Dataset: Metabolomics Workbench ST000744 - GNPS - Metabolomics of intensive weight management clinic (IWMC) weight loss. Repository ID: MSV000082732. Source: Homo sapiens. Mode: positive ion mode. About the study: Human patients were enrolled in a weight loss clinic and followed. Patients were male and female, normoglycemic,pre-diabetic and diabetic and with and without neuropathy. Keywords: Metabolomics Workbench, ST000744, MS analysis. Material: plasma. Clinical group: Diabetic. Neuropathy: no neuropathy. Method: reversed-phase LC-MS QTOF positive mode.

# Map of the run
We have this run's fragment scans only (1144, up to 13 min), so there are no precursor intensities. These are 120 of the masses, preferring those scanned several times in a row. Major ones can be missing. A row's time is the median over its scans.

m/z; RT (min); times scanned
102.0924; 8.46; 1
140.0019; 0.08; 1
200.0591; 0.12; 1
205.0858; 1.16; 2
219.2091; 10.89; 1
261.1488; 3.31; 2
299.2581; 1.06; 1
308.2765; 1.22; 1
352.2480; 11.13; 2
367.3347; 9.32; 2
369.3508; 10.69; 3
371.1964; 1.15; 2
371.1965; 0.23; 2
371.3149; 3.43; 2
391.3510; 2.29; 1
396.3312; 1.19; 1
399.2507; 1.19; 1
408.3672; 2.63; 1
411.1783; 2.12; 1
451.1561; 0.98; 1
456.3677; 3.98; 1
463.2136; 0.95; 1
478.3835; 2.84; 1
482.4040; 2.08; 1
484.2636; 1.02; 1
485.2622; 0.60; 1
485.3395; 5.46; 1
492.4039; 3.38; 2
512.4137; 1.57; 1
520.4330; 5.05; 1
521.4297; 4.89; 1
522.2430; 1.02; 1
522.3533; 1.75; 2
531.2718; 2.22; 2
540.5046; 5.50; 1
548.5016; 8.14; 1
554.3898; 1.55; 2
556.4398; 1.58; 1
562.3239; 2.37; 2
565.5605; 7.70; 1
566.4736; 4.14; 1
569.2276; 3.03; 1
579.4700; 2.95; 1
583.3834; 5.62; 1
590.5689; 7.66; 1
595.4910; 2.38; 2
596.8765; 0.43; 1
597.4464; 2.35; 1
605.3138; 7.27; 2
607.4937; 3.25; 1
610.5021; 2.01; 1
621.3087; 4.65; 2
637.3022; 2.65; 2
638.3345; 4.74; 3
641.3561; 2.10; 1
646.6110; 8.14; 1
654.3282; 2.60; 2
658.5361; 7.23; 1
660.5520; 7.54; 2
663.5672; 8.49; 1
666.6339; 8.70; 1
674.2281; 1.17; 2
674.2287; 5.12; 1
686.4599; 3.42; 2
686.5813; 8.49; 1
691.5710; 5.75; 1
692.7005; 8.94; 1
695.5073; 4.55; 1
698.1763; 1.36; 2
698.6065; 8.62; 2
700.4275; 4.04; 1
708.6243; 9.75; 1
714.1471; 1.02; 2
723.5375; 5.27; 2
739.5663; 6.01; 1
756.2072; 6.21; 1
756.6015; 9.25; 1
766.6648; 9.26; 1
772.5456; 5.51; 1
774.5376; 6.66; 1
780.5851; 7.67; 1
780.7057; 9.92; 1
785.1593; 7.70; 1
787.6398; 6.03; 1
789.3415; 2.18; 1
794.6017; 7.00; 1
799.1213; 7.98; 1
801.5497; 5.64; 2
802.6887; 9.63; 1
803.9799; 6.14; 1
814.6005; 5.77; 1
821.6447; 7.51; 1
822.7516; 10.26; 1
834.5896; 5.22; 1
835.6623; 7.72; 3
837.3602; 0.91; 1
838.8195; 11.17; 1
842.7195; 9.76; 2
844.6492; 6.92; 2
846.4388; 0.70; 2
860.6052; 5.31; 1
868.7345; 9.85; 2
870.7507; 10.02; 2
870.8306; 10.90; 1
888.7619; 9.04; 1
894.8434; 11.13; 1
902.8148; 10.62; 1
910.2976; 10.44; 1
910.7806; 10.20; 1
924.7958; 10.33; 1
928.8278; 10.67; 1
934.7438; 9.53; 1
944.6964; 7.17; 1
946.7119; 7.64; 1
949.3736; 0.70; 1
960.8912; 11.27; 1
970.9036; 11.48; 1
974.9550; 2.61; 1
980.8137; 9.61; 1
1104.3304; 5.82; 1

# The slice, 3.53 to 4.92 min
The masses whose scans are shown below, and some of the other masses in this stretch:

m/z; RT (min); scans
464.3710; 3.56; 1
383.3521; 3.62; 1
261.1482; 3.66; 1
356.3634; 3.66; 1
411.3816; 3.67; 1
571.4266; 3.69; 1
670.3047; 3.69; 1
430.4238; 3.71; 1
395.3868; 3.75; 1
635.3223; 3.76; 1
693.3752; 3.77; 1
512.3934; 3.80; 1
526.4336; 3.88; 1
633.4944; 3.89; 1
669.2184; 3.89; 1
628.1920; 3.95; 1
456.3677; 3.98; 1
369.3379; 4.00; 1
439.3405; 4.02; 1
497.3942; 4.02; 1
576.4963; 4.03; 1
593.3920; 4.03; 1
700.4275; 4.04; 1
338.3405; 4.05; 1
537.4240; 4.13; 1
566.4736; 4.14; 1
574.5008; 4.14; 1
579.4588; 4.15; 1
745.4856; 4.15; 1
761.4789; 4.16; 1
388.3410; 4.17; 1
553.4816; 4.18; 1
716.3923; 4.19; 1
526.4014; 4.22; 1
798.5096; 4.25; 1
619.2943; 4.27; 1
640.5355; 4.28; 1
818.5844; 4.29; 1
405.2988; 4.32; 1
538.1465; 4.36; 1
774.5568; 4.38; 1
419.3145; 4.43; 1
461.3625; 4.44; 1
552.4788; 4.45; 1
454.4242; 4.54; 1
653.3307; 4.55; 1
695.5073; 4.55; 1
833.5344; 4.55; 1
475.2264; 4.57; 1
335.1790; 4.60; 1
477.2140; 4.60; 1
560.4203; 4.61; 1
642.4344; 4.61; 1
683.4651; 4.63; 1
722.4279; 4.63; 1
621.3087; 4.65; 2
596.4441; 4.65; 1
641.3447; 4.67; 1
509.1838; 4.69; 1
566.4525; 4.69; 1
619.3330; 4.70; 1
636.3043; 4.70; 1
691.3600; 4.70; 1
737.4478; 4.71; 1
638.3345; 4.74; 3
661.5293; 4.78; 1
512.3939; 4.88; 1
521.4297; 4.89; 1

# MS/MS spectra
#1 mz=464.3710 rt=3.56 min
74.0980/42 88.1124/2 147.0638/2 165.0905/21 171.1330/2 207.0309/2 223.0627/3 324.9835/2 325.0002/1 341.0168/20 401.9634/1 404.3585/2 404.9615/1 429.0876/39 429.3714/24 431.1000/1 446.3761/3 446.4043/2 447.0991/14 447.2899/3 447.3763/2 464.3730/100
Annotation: Tentative composition C28H50NO4+. This scan alone may not settle the call. Much of the strong signal is not assigned to this ion.

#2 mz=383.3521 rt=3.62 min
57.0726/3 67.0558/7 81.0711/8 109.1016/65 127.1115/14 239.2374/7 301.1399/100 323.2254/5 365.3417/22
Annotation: Tentative composition C24H47O3+.
Candidates for C24H46O3 [M+H]+, with the chance of each:
- CCC=CCC(O)CCOC(=O)CCCCCCCCCCCCCCC (in silico): 0.04
- 4-(oxolan-2-yl)butan-2-yl hexadecanoate, CCCCCCCCCCCCCCCC(=O)OC(C)CCC1CCCO1: 0.04
- CCCCCCCCCCCCCCCC(=O)OC1CCC(C)OC1(C)C (in silico): 0.03
- not listed: 0.89
Assigned peaks:
- 365.3417 = C24H45O2+ (loss of H2O)
- 239.2374 = C16H31O+
- 127.1115 = C8H15O+
- 109.1016 = C8H13+
- 81.0711 = C6H9+

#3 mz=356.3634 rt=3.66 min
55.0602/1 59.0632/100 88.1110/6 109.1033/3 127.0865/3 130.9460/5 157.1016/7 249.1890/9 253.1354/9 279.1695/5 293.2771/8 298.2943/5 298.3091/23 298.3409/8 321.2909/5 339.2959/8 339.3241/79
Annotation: Low-mass fragments fit 88.1110 C5H14N+.

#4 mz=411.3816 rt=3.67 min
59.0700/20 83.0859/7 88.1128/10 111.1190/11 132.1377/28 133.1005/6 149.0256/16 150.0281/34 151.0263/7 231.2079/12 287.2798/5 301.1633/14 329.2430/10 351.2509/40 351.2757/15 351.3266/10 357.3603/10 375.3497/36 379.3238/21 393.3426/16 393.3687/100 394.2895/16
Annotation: Low-mass fragments fit 132.1377 C7H18NO+, 88.1128 C5H14N+, 83.0859 C6H11+.

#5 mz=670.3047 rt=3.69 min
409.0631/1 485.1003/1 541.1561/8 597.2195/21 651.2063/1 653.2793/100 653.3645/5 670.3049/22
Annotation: Losses from the precursor: NH3 to 653.2793. Candidate ion formulas, none certain: C32H48NO14+, score 0.64; C36H45N3NaO8+, score 0.11. If right, neutral C32H44O14, [M+NH4]+. Assuming C32H48NO14+: fragment formulas: 653.2793 C32H45O14+, 597.2195 C28H37O14+, 541.1561 C24H29O14+.

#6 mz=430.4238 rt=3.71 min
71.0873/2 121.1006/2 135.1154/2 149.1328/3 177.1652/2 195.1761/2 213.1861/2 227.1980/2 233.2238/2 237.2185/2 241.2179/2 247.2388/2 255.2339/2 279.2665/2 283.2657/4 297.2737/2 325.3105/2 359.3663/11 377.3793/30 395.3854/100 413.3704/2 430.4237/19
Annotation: Composition C26H56NO3+; not identified further. This scan alone may not settle the call.

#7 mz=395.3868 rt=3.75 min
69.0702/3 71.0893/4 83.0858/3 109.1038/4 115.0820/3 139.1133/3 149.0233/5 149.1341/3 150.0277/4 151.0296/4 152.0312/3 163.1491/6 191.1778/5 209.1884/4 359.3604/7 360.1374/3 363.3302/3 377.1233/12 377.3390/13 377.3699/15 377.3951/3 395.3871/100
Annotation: Composition C26H51O2+; not identified further. This scan alone may not settle the call.

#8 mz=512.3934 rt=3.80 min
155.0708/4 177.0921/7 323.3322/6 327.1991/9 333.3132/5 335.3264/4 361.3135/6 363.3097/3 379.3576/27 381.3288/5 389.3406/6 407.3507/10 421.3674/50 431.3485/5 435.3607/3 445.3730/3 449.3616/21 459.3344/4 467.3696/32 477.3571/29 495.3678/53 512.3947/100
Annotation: C29H54NO6+; most likely C29H50O6 as [M+NH4]+. No structure assigned.
Assigned peaks:
- 512.3947 = precursor
- 495.3678 = C29H51O6+ (loss of NH3)
- 477.3571 = C29H49O5+ (loss of H2O + NH3)
- 449.3616 = C28H49O4+ (loss of CH5NO2)
- 421.3674 = C27H49O3+ (loss of C2H5NO3)
- 407.3507 = C26H47O3+
- 389.3406 = C26H45O2+
- 379.3576 = C25H47O2+
- 363.3097 = C20H43O5+
- 333.3132 = C23H41O+
- 323.3322 = C22H43O+
- 177.0921 = C11H13O2+
- 155.0708 = C8H11O3+

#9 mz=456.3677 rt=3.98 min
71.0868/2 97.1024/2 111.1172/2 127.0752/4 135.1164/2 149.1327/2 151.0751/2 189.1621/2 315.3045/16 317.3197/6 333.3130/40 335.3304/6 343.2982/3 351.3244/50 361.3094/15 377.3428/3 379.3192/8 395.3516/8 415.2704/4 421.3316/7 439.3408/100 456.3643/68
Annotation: Candidate ion formulas, none certain: C26H50NO5+, score 0.82. If right, neutral C26H46O5, [M+NH4]+. Assuming C26H50NO5+: fragments: 439.3408 C26H47O5+, 421.3316 C26H45O4+, 395.3516 C25H47O3+, 379.3192 C24H43O3+, 361.3094 C24H41O2+, 351.3244 C23H43O2+, 335.3304 C23H43O+, 333.3130 C23H41O+, 317.3197 C23H41+, 315.3045 C23H39+.

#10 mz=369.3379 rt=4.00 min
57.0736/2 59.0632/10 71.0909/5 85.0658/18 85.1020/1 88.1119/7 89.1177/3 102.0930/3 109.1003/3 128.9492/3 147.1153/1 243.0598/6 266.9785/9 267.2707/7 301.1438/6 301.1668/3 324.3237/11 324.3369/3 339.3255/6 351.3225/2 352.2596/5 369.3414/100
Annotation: Low-mass fragments fit 88.1119 C5H14N+, 85.1020 C6H13+, 85.0658 C5H9O+.

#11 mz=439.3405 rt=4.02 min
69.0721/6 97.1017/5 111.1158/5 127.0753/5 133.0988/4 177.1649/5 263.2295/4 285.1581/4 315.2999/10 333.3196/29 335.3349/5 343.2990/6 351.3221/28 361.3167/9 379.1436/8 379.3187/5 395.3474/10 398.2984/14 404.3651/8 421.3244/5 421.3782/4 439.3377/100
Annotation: Low-mass fragments fit 111.1158 C8H15+, 97.1017 C7H13+.

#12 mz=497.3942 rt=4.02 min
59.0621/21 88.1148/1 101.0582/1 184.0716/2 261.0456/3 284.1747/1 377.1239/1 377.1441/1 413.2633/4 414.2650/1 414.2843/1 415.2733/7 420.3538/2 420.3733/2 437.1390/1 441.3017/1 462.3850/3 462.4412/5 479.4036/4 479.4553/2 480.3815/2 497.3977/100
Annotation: Tentative composition C28H53N2O5+. Another ion of the same compound would help confirm this.

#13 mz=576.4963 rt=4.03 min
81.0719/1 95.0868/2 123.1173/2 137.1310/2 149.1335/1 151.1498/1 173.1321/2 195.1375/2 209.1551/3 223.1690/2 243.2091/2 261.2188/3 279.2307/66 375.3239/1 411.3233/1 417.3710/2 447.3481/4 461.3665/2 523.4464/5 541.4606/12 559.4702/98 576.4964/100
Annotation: C36H66NO4+; most likely C36H62O4 as [M+NH4]+. No structure assigned. Likely class: Fatty Acyls.
Assigned peaks:
- 576.4964 = precursor
- 559.4702 = C36H63O4+ (loss of NH3)
- 541.4606 = C36H61O3+ (loss of H2O + NH3)
- 447.3481 = C28H47O4+
- 279.2307 = C18H31O2+

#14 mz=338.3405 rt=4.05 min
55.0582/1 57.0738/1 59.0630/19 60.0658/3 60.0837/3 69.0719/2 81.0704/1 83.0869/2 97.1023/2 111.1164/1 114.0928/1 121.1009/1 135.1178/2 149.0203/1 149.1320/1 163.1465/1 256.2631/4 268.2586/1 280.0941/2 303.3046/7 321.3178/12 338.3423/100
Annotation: Composition C22H44NO+; not identified further.

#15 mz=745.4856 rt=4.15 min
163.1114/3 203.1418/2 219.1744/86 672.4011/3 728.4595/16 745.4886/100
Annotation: [M+NH4]+ of C44H61N3O6; best candidate, uncertain: CC(C)(C)c1cc(Cn2c(=O)n(Cc3cc(C(C)(C)C)c(O)c(C(C)(C)C)c3)c(=O)n(Cc3cc(C(C)(C)C)c(O)c(C(C)(C)C)c3)c2=O)ccc1O. Likely class: Benzene and substituted derivatives.
Candidates for C44H61N3O6 [M+NH4]+, with the chance of each:
- CC(C)(C)c1cc(Cn2c(=O)n(Cc3cc(C(C)(C)C)c(O)c(C(C)(C)C)c3)c(=O)n(Cc3cc(C(C)(C)C)c(O)c(C(C)(C)C)c3)c2=O)ccc1O: 0.67
- not listed: 0.33
Assigned peaks:
- 745.4886 = precursor
- 728.4595 = C44H62N3O6+ (loss of NH3)
- 219.1744 = C15H23O+

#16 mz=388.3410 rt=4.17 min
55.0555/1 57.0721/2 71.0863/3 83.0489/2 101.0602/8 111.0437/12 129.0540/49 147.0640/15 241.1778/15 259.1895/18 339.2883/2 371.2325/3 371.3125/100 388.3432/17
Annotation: Composition C22H46NO4+; not identified further.

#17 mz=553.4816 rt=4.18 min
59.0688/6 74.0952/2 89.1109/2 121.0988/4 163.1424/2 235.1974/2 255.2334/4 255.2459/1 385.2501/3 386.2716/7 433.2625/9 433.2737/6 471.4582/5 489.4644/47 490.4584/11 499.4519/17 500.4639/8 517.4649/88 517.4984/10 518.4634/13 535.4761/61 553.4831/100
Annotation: Losses from the precursor: H2O to 535.4761, 2 H2O to 517.4649, 3 H2O to 499.4519. Candidate ion formulas, none certain: C34H65O5+, score 0.58. If right, neutral C34H64O5, [M+H]+. Assuming C34H65O5+: peaks explained: 535.4761 C34H63O4+, 517.4649 C34H61O3+, 499.4519 C34H59O2+, 489.4644 C33H61O2+, 471.4582 C33H59O+, 255.2334 C16H31O2+.

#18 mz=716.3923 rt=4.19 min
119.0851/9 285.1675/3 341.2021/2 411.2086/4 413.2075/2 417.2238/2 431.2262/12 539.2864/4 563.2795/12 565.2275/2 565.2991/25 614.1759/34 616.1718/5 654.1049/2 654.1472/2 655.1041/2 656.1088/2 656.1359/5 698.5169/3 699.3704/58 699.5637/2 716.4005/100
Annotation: Losses from the precursor: NH3 to 699.3704. Low-mass fragments fit 119.0851 C9H11+.

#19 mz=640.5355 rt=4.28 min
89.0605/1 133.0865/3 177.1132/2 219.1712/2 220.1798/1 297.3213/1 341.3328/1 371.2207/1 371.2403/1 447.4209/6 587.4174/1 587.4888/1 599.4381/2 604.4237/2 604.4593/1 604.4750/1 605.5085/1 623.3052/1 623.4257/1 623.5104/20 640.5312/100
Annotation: Tentative composition C34H74NO9+. This spectrum alone may not be enough to confirm it.
Candidates for C34H70O9 [M+NH4]+, with the chance of each:
- CCCCCCCCCCCCCCCCCCOCCOCCOCCOCCOCCOCCOCCOCCO: 0.23
- not listed: 0.77
Assigned peaks:
- 640.5312 = precursor
- 623.5104 = C34H71O9+ (loss of NH3)

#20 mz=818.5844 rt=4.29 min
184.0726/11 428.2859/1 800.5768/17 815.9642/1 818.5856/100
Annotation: C44H85NO10P+; most likely C44H84NO10P as [M+H]+. No structure assigned. Likely class: Glycerophospholipids.
Assigned peaks:
- 818.5856 = precursor
- 800.5768 = C44H83NO9P+ (loss of H2O)
- 184.0726 = C5H15NO4P+

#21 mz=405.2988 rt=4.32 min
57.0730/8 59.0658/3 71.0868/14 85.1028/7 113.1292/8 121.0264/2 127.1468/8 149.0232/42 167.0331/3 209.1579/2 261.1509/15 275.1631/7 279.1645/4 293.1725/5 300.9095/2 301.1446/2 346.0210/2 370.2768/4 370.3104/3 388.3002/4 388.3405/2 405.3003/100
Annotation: Tentative composition C25H41O4+. This scan alone may not settle the call.

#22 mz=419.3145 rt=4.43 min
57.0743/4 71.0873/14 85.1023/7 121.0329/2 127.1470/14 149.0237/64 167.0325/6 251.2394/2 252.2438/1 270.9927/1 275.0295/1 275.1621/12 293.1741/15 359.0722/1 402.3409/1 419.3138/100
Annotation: [M+H]+ of C26H42O4; probably Diisononyl phthalate, CC(C)CCCCCCOC(=O)c1ccccc1C(=O)OCCCCCCC(C)C or a near isomer. Likely class: Benzene and substituted derivatives.
Assigned peaks:
- 419.3138 = precursor
- 293.1741 = C17H25O4+
- 149.0237 = C8H5O3+
- 127.1470 = C9H19+
- 85.1023 = C6H13+

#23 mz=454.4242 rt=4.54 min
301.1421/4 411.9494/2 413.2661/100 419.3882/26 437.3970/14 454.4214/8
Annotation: C28H56NO3+; most likely C28H52O3 as [M+NH4]+. No structure assigned. Much of the strong signal is not assigned to this ion.

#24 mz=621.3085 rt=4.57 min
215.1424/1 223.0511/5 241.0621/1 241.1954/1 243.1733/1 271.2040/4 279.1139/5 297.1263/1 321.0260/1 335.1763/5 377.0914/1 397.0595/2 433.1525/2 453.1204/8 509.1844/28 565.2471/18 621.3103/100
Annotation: C33H51O7P2+; most likely C33H50O7P2 as [M+H]+. No structure assigned. Likely class: Benzene and substituted derivatives.
Assigned peaks:
- 621.3103 = precursor
- 565.2471 = C29H43O7P2+ (loss of C4H8)
- 509.1844 = C25H35O7P2+
- 453.1204 = C21H27O7P2+
- 433.1525 = C19H31O7P2+
- 397.0595 = C17H19O7P2+
- 271.2040 = C19H27O+
- 215.1424 = C15H19O+

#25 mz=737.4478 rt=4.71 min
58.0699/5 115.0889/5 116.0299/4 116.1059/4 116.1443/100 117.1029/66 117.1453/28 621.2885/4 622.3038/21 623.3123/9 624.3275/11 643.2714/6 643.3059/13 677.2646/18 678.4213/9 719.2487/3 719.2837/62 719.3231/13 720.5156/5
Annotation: Low-mass fragments fit 117.1029 C5H13N2O+, 116.1443 C7H18N+.

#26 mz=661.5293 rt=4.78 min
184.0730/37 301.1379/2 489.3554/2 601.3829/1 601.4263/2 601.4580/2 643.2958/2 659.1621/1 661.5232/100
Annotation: C36H74N2O6P+; most likely C36H73N2O6P as [M+H]+. No structure assigned. Likely class: Sphingolipids.
Assigned peaks:
- 661.5232 = precursor
- 601.4580 = C34H66O6P+ (loss of C2H8N2)
- 184.0730 = C5H15NO4P+

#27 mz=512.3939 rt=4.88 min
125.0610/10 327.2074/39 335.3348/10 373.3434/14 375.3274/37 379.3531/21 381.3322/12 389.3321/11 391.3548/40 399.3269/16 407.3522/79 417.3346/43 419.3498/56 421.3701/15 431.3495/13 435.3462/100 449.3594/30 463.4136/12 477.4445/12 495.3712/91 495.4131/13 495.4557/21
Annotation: Tentative composition C29H54NO6+.
Assigned peaks:
- 495.3712 = C29H51O6+ (loss of NH3)
- 449.3594 = C28H49O4+ (loss of CH5NO2)
- 435.3462 = C27H47O4+ (loss of C2H7NO2)
- 431.3495 = C28H47O3+
- 421.3701 = C27H49O3+ (loss of C2H5NO3)
- 419.3498 = C27H47O3+ (loss of C2H7NO3)
- 417.3346 = C27H45O3+
- 407.3522 = C26H47O3+
- 399.3269 = C27H43O2+
- 391.3548 = C26H47O2+
- 375.3274 = C25H43O2+

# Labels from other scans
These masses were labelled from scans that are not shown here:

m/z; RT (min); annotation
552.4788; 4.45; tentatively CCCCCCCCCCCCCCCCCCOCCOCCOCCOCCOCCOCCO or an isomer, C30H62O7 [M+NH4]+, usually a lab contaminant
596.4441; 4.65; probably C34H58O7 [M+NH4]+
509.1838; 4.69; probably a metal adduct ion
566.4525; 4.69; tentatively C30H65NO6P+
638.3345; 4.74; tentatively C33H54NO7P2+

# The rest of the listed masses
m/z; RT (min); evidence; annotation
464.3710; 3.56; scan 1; tentatively C28H50NO4+ (the spectrum may be mixed)
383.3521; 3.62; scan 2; tentatively C24H47O3+
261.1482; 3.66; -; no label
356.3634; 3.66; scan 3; no label
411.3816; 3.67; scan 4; no label
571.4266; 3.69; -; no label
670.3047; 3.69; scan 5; no label
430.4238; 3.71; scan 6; probably C26H56NO3+
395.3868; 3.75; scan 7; probably C26H51O2+
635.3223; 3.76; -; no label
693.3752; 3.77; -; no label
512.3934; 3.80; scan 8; probably C29H50O6 [M+NH4]+
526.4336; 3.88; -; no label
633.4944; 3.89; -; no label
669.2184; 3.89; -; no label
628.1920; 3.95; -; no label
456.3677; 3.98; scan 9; no label
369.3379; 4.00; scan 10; no label
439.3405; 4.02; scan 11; no label
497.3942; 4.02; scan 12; tentatively C28H53N2O5+
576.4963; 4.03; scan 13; probably C36H62O4 [M+NH4]+
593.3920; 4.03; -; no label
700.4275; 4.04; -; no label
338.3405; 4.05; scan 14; probably C22H44NO+
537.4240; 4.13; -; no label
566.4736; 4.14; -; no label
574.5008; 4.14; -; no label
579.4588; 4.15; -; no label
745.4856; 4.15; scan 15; tentatively CC(C)(C)c1cc(Cn2c(=O)n(Cc3cc(C(C)(C)C)c(O)c(C(C)(C)C)c3)c(=O)n(Cc3cc(C(C)(C)C)c(O)c(C(C)(C)C)c3)c2=O)ccc1O, C44H61N3O6 [M+NH4]+, usually a lab contaminant
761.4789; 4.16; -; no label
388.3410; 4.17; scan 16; probably C22H46NO4+
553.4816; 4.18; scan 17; no label
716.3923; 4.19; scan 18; no label
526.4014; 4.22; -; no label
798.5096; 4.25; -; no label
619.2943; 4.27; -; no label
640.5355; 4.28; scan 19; tentatively C34H74NO9+
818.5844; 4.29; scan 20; probably C44H84NO10P [M+H]+
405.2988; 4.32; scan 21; tentatively C25H41O4+
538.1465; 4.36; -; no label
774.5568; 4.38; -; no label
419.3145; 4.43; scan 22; likely Diisononyl phthalate or an isomer, C26H42O4 [M+H]+, usually a lab contaminant
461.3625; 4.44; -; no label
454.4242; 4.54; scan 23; probably C28H52O3 [M+NH4]+ (the spectrum may be mixed)
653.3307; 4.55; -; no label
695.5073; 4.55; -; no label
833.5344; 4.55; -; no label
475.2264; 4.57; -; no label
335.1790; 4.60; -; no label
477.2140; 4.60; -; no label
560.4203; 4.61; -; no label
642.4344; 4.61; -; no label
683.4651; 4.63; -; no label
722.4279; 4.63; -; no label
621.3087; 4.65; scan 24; probably C33H50O7P2 [M+H]+
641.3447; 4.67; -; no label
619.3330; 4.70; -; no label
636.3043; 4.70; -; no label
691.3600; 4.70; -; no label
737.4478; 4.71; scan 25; no label
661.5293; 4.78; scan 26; probably C36H73N2O6P [M+H]+
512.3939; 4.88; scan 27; tentatively C29H54NO6+
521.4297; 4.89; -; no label